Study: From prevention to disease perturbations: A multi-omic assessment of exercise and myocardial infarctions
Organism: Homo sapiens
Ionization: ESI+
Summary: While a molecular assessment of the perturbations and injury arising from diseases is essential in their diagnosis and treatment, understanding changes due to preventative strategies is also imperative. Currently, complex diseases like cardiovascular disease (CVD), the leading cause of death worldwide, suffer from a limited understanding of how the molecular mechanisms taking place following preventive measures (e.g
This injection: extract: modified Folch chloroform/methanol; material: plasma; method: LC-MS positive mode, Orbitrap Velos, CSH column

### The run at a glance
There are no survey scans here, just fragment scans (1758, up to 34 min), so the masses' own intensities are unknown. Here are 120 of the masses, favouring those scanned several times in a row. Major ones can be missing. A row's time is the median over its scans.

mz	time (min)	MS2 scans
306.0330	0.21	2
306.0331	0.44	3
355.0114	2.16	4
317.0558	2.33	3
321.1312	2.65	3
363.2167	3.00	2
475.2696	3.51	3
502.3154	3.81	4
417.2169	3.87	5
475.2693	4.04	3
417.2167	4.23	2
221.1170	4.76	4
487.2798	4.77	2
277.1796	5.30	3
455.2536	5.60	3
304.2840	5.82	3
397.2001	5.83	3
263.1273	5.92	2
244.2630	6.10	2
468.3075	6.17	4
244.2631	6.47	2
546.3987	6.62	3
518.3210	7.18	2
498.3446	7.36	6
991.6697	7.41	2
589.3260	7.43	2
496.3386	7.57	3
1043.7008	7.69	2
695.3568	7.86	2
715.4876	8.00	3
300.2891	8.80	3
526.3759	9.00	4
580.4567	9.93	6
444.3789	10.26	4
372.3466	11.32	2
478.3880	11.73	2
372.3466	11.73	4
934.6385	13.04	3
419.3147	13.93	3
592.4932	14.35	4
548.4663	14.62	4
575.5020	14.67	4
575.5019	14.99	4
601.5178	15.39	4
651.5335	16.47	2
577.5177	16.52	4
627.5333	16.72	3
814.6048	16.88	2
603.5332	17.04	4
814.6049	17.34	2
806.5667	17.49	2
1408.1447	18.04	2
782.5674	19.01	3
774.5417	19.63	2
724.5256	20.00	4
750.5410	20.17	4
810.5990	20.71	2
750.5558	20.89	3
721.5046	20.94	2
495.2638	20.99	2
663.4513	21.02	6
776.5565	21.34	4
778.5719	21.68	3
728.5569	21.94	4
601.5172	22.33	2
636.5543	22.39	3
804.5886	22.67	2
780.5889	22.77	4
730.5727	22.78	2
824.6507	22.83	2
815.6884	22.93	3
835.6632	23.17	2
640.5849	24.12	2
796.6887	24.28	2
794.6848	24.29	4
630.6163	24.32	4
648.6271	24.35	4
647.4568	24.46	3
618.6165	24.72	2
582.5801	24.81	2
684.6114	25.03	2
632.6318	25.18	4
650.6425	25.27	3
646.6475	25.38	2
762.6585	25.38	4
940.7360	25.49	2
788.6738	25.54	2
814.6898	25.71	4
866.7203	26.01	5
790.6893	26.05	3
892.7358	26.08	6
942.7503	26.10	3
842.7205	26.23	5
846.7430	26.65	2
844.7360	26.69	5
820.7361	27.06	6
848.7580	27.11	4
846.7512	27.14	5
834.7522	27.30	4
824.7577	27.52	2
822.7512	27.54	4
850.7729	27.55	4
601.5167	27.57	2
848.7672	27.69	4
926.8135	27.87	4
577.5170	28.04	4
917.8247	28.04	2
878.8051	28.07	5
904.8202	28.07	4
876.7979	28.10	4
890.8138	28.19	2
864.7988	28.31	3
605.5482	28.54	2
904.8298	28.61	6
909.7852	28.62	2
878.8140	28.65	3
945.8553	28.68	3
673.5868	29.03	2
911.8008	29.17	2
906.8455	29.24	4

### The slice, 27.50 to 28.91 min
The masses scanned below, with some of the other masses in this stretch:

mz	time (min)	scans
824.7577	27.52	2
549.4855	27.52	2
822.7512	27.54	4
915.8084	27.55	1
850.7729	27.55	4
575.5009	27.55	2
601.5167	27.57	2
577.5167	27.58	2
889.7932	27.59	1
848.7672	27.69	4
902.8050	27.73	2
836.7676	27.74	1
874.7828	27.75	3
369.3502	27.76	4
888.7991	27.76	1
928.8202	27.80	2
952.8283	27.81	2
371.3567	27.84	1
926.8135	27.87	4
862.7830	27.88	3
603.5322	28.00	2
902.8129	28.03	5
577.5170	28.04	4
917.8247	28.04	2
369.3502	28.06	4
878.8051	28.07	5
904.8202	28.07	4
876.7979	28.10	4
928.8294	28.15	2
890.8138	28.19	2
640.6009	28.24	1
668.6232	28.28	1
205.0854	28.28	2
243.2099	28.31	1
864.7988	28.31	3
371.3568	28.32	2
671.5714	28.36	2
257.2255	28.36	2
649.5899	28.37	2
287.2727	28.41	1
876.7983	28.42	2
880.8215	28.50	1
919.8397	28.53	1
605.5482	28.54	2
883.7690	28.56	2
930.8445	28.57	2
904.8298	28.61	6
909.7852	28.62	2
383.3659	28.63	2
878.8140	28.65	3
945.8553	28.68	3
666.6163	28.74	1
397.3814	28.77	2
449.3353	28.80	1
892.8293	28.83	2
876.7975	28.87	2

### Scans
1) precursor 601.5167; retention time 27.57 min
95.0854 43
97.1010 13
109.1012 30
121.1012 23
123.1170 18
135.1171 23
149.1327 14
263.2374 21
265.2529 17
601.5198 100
C39H69O4+; most likely C39H70O5 as [M+H-H2O]+. No structure assigned.
Peak formulas, by exact mass: m/z 95.0854 C7H11+; m/z 97.1010 C7H13+; m/z 109.1012 C8H13+; m/z 121.1012 C9H13+; m/z 123.1170 C9H15+; m/z 135.1171 C10H15+; m/z 149.1327 C11H17+; m/z 263.2374 C18H31O+; m/z 265.2529 C18H33O+; m/z 601.5198 C39H69O4+ (precursor)

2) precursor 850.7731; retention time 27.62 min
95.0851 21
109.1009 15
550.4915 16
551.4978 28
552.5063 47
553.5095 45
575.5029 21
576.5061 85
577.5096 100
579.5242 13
Ion formula C53H102NO6+; adduct and structure open. The selected precursor is its M+2 isotope peak.

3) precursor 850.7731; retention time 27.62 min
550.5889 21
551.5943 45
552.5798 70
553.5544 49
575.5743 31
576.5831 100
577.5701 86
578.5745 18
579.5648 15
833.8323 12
Best ion formula, uncertain: C53H102NO6+. The selected precursor is its M+2 isotope peak.

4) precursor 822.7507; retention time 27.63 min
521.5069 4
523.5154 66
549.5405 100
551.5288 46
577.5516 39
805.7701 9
Best ion formula, uncertain: C51H100NO6+.

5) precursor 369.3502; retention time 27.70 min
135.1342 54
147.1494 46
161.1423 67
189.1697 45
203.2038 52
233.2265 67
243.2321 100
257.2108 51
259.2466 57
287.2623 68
Ion formula C27H45+; adduct and structure open. This scan alone may not settle the call. Some main peaks are unassigned, so the spectrum may be mixed.

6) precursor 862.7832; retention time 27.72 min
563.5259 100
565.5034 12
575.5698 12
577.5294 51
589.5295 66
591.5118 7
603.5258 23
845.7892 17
Best ion formula, uncertain: C54H104NO6+.

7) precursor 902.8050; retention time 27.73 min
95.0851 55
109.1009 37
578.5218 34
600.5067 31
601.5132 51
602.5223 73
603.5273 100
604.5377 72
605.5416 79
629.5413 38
Ion formula C57H106NO6+; adduct and structure open. The selected precursor is its M+2 isotope peak.

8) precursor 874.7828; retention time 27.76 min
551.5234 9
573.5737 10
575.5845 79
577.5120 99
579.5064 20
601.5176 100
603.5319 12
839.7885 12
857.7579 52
C55H104NO6+; most likely C55H100O6 as [M+NH4]+. No structure assigned.

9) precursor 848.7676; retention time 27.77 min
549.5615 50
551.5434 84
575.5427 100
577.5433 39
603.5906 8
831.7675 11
Best ion formula, uncertain: C53H102NO6+. This scan alone may not settle the call.

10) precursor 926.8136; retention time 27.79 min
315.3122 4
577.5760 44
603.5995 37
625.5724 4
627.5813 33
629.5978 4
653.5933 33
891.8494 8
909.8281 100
Ion formula C59H108NO6+; adduct and structure open. This scan alone may not settle the call.

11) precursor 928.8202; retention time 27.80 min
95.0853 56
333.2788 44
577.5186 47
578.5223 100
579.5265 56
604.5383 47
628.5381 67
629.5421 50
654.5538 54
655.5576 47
Best ion formula, uncertain: C59H108NO6+. Likely class: Glycerolipids. The selected precursor is its M+2 isotope peak.

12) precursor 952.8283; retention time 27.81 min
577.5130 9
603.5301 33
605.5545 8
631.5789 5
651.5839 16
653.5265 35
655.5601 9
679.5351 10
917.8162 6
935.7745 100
Best ion formula, uncertain: C61H110NO6+. Some main peaks are unassigned, so the spectrum may be mixed.

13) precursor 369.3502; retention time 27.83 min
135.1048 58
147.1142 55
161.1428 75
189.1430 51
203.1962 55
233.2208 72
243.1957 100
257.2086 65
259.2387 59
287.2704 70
Best ion formula, uncertain: C27H45+. This scan alone may not settle the call. Some main peaks are unassigned, so the spectrum may be mixed.

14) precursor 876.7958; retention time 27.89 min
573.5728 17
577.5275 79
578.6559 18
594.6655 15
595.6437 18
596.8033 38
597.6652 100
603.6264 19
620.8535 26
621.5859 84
Best ion formula, uncertain: C55H106NO6+. This scan alone may not settle the call.

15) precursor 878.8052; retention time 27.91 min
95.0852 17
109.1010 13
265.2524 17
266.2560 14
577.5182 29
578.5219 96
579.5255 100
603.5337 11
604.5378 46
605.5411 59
Ion formula C55H106NO6+; adduct and structure open. The selected precursor is its M+2 isotope peak.

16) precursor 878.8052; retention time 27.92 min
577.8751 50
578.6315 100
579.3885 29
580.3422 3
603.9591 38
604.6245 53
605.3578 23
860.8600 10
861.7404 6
Best ion formula, uncertain: C55H106NO6+. The selected precursor is its M+2 isotope peak.

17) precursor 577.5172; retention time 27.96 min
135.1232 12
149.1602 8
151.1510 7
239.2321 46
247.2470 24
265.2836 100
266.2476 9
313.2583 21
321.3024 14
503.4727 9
Best ion formula, uncertain: C37H69O4+. This scan alone may not settle the call. Some main peaks are unassigned, so the spectrum may be mixed.

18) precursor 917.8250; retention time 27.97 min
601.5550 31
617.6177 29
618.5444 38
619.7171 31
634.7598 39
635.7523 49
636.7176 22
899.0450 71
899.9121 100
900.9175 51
Best ion formula, uncertain: C57H109N2O6+. This ion alone may not settle the call.

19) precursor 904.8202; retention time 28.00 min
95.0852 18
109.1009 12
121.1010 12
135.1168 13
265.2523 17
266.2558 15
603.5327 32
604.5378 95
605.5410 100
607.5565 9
Best ion formula, uncertain: C57H108NO6+. The selected precursor is its M+2 isotope peak.

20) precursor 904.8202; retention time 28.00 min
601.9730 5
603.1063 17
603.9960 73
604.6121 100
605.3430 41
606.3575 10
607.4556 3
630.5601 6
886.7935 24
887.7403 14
Best ion formula, uncertain: C57H108NO6+. The selected precursor is its M+2 isotope peak.

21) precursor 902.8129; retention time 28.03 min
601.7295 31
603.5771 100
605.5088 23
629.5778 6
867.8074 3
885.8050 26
Best ion formula, uncertain: C57H108NO6+. This scan alone may not settle the call.

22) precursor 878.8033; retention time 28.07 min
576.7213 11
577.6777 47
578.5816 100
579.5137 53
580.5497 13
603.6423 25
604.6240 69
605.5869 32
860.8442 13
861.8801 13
Best ion formula, uncertain: C55H106NO6+. The selected precursor is its M+2 isotope peak.

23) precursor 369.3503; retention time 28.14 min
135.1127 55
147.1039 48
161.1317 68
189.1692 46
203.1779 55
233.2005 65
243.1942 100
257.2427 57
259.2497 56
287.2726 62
Best ion formula, uncertain: C27H45+. This scan alone may not settle the call. Some main peaks are unassigned, so the spectrum may be mixed.

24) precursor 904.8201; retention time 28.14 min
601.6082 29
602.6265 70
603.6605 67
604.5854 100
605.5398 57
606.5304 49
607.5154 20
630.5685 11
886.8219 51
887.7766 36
Best ion formula, uncertain: C57H108NO6+. The selected precursor is its M+2 isotope peak.

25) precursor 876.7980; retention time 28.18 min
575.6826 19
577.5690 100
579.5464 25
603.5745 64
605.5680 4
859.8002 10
Ion formula C55H106NO6+; adduct and structure open. This scan alone may not settle the call.

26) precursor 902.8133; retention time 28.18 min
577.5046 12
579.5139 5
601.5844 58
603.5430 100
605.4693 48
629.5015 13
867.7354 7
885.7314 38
Ion formula C57H108NO6+; adduct and structure open.

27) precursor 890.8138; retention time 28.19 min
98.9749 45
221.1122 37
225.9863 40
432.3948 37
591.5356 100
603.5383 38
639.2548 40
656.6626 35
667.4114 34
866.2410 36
Ion formula C56H108NO6+; adduct and structure open.

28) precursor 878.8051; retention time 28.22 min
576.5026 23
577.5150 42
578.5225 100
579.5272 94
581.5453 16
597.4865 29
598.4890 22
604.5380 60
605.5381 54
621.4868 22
Best ion formula, uncertain: C55H106NO6+. The selected precursor is its M+2 isotope peak.

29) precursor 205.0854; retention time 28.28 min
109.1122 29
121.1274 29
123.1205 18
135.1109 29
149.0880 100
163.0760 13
Ion formula C12H13O3+; adduct and structure open. This scan alone may not settle the call. Some main peaks are unassigned, so the spectrum may be mixed.

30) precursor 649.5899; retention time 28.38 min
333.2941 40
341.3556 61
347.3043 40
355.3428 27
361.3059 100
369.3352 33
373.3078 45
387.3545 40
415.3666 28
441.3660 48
Best ion formula, uncertain: C45H77O2+. This scan alone may not settle the call. Some main peaks are unassigned, so the spectrum may be mixed.

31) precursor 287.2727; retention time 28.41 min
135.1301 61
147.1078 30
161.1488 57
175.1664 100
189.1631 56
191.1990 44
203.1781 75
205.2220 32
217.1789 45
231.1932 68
Ion formula C21H35+; adduct and structure open. This scan alone may not settle the call. Some main peaks are unassigned, so the spectrum may be mixed.

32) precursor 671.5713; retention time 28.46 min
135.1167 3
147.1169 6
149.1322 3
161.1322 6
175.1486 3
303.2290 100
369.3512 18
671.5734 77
Level 3: C45H76O2 | [M+Na]+ | CE 18:2 or isomer. (cholesteryl ester).
Peak formulas, by exact mass: m/z 161.1322 C12H17+; m/z 303.2290 C18H32NaO2+; m/z 369.3512 C27H45+; m/z 671.5734 C45H76NaO2+ (precursor)

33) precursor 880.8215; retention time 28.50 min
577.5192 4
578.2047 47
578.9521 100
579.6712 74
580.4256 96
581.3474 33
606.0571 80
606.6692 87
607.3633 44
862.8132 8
Best ion formula, uncertain: C55H108NO6+. The selected precursor is its M+2 isotope peak.

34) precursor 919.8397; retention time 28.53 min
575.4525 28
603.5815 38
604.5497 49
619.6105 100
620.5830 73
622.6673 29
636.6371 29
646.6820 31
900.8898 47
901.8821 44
Best ion formula, uncertain: C57H111N2O6+. This ion alone may not settle the call.

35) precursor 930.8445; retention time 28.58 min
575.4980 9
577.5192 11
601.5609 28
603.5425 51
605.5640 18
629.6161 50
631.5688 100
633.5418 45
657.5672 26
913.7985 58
Ion formula C59H112NO6+; adduct and structure open.

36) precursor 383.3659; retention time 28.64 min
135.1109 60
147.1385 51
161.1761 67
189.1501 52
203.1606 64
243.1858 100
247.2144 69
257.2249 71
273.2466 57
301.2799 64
Ion formula C28H47+; adduct and structure open. This scan alone may not settle the call. Some main peaks are unassigned, so the spectrum may be mixed.

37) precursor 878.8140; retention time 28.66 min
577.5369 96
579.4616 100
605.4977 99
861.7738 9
Best ion formula, uncertain: C55H108NO6+. Some main peaks are unassigned, so the spectrum may be mixed.

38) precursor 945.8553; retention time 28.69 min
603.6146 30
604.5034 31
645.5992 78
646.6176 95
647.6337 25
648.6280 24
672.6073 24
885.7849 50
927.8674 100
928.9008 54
Best ion formula, uncertain: C59H113N2O6+. This ion alone may not settle the call.

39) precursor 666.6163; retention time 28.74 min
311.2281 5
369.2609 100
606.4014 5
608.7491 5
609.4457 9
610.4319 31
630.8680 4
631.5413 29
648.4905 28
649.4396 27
Best ion formula, uncertain: C45H80NO2+. This scan alone may not settle the call. Some main peaks are unassigned, so the spectrum may be mixed.

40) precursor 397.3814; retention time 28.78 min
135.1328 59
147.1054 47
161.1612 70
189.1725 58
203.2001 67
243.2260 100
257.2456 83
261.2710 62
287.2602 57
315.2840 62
Best ion formula, uncertain: C29H49+. This scan alone may not settle the call. Some main peaks are unassigned, so the spectrum may be mixed.

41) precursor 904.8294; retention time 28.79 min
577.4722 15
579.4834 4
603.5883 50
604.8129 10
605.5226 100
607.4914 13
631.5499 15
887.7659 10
Best ion formula, uncertain: C57H110NO6+. This scan alone may not settle the call. Some main peaks are unassigned, so the spectrum may be mixed.

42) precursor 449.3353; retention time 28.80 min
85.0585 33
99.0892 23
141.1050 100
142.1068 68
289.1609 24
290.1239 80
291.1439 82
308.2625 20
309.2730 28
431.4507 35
Best ion formula, uncertain: C26H45N2O4+. This scan alone may not settle the call. Some main peaks are unassigned, so the spectrum may be mixed.

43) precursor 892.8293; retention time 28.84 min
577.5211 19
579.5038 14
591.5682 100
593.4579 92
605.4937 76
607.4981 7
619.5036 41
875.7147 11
Best ion formula, uncertain: C56H110NO6+.

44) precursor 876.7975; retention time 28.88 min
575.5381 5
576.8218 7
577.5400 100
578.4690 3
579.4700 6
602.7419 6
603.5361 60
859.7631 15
Best ion formula, uncertain: C55H106NO6+. This scan alone may not settle the call.

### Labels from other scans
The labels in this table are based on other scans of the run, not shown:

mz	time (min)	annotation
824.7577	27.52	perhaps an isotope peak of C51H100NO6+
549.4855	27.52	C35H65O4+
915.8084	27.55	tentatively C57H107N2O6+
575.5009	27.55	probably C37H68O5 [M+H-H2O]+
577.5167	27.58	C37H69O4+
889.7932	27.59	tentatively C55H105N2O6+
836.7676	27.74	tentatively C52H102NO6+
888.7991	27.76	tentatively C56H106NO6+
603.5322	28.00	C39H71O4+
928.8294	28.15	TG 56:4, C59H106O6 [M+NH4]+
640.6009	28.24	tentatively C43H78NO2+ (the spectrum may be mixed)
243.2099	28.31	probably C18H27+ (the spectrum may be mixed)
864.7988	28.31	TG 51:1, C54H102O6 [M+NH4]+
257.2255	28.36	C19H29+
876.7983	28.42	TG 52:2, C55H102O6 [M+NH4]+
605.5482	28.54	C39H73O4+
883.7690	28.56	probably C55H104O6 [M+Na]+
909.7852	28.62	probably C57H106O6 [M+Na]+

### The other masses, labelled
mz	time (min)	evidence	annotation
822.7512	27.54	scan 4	tentatively C51H100NO6+
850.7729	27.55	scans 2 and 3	perhaps an isotope peak of C53H102NO6+
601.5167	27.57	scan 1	probably C39H70O5 [M+H-H2O]+
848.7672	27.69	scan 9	tentatively C53H102NO6+
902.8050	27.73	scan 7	perhaps an isotope peak of C57H106NO6+
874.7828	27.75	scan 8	probably C55H100O6 [M+NH4]+
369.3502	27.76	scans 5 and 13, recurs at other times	probably C27H45+ (the spectrum may be mixed) (perhaps background, or a peak's tail)
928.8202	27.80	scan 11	perhaps an isotope peak of C59H108NO6+
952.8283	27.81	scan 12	tentatively C61H110NO6+ (the spectrum may be mixed)
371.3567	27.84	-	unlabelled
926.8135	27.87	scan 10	probably C59H108NO6+
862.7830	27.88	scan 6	tentatively C54H104NO6+
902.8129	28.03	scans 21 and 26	tentatively C57H108NO6+
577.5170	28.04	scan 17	tentatively C37H69O4+ (the spectrum may be mixed)
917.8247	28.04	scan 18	tentatively C57H109N2O6+
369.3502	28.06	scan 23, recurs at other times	tentatively C27H45+ (the spectrum may be mixed) (perhaps background, or a peak's tail)
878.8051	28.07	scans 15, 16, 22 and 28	perhaps an isotope peak of C55H106NO6+
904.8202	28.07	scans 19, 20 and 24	perhaps an isotope peak of C57H108NO6+
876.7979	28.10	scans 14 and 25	tentatively C55H106NO6+
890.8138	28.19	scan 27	probably C56H108NO6+
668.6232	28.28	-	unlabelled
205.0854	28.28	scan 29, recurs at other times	probably C12H13O3+ (the spectrum may be mixed) (perhaps background, or a peak's tail)
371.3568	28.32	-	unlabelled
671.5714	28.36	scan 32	tentatively CE 18:2 or an isomer, C45H76O2 [M+Na]+
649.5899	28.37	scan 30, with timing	probably [M+H]+ of the molecule that gives 671.5714 (tentatively CE 18:2 or an isomer)
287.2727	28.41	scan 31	probably C21H35+ (the spectrum may be mixed)
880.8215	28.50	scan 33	perhaps an isotope peak of C55H108NO6+
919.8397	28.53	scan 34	tentatively C57H111N2O6+
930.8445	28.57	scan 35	probably C59H112NO6+
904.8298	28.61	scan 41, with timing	probably [M+NH4]+ of the molecule that gives 909.7852 (C57H106O6)
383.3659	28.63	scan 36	probably C28H47+ (the spectrum may be mixed)
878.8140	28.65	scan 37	tentatively C55H108NO6+ (the spectrum may be mixed)
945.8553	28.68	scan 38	tentatively C59H113N2O6+
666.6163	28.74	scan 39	tentatively C45H80NO2+ (the spectrum may be mixed)
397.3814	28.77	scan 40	tentatively C29H49+ (the spectrum may be mixed)
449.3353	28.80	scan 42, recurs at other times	tentatively C26H45N2O4+ (the spectrum may be mixed) (perhaps background, or a peak's tail)
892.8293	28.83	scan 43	tentatively C56H110NO6+
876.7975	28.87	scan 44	tentatively C55H106NO6+

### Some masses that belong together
- At 28.36 min, 2 masses probably come from one molecule, tentatively CE 18:2 or an isomer (C45H76O2): 671.5714 [M+Na]+ and 649.5899 [M+H]+.
- At 28.62 min, 2 masses probably come from one molecule, C57H106O6: 909.7852 [M+Na]+ and 904.8298 [M+NH4]+.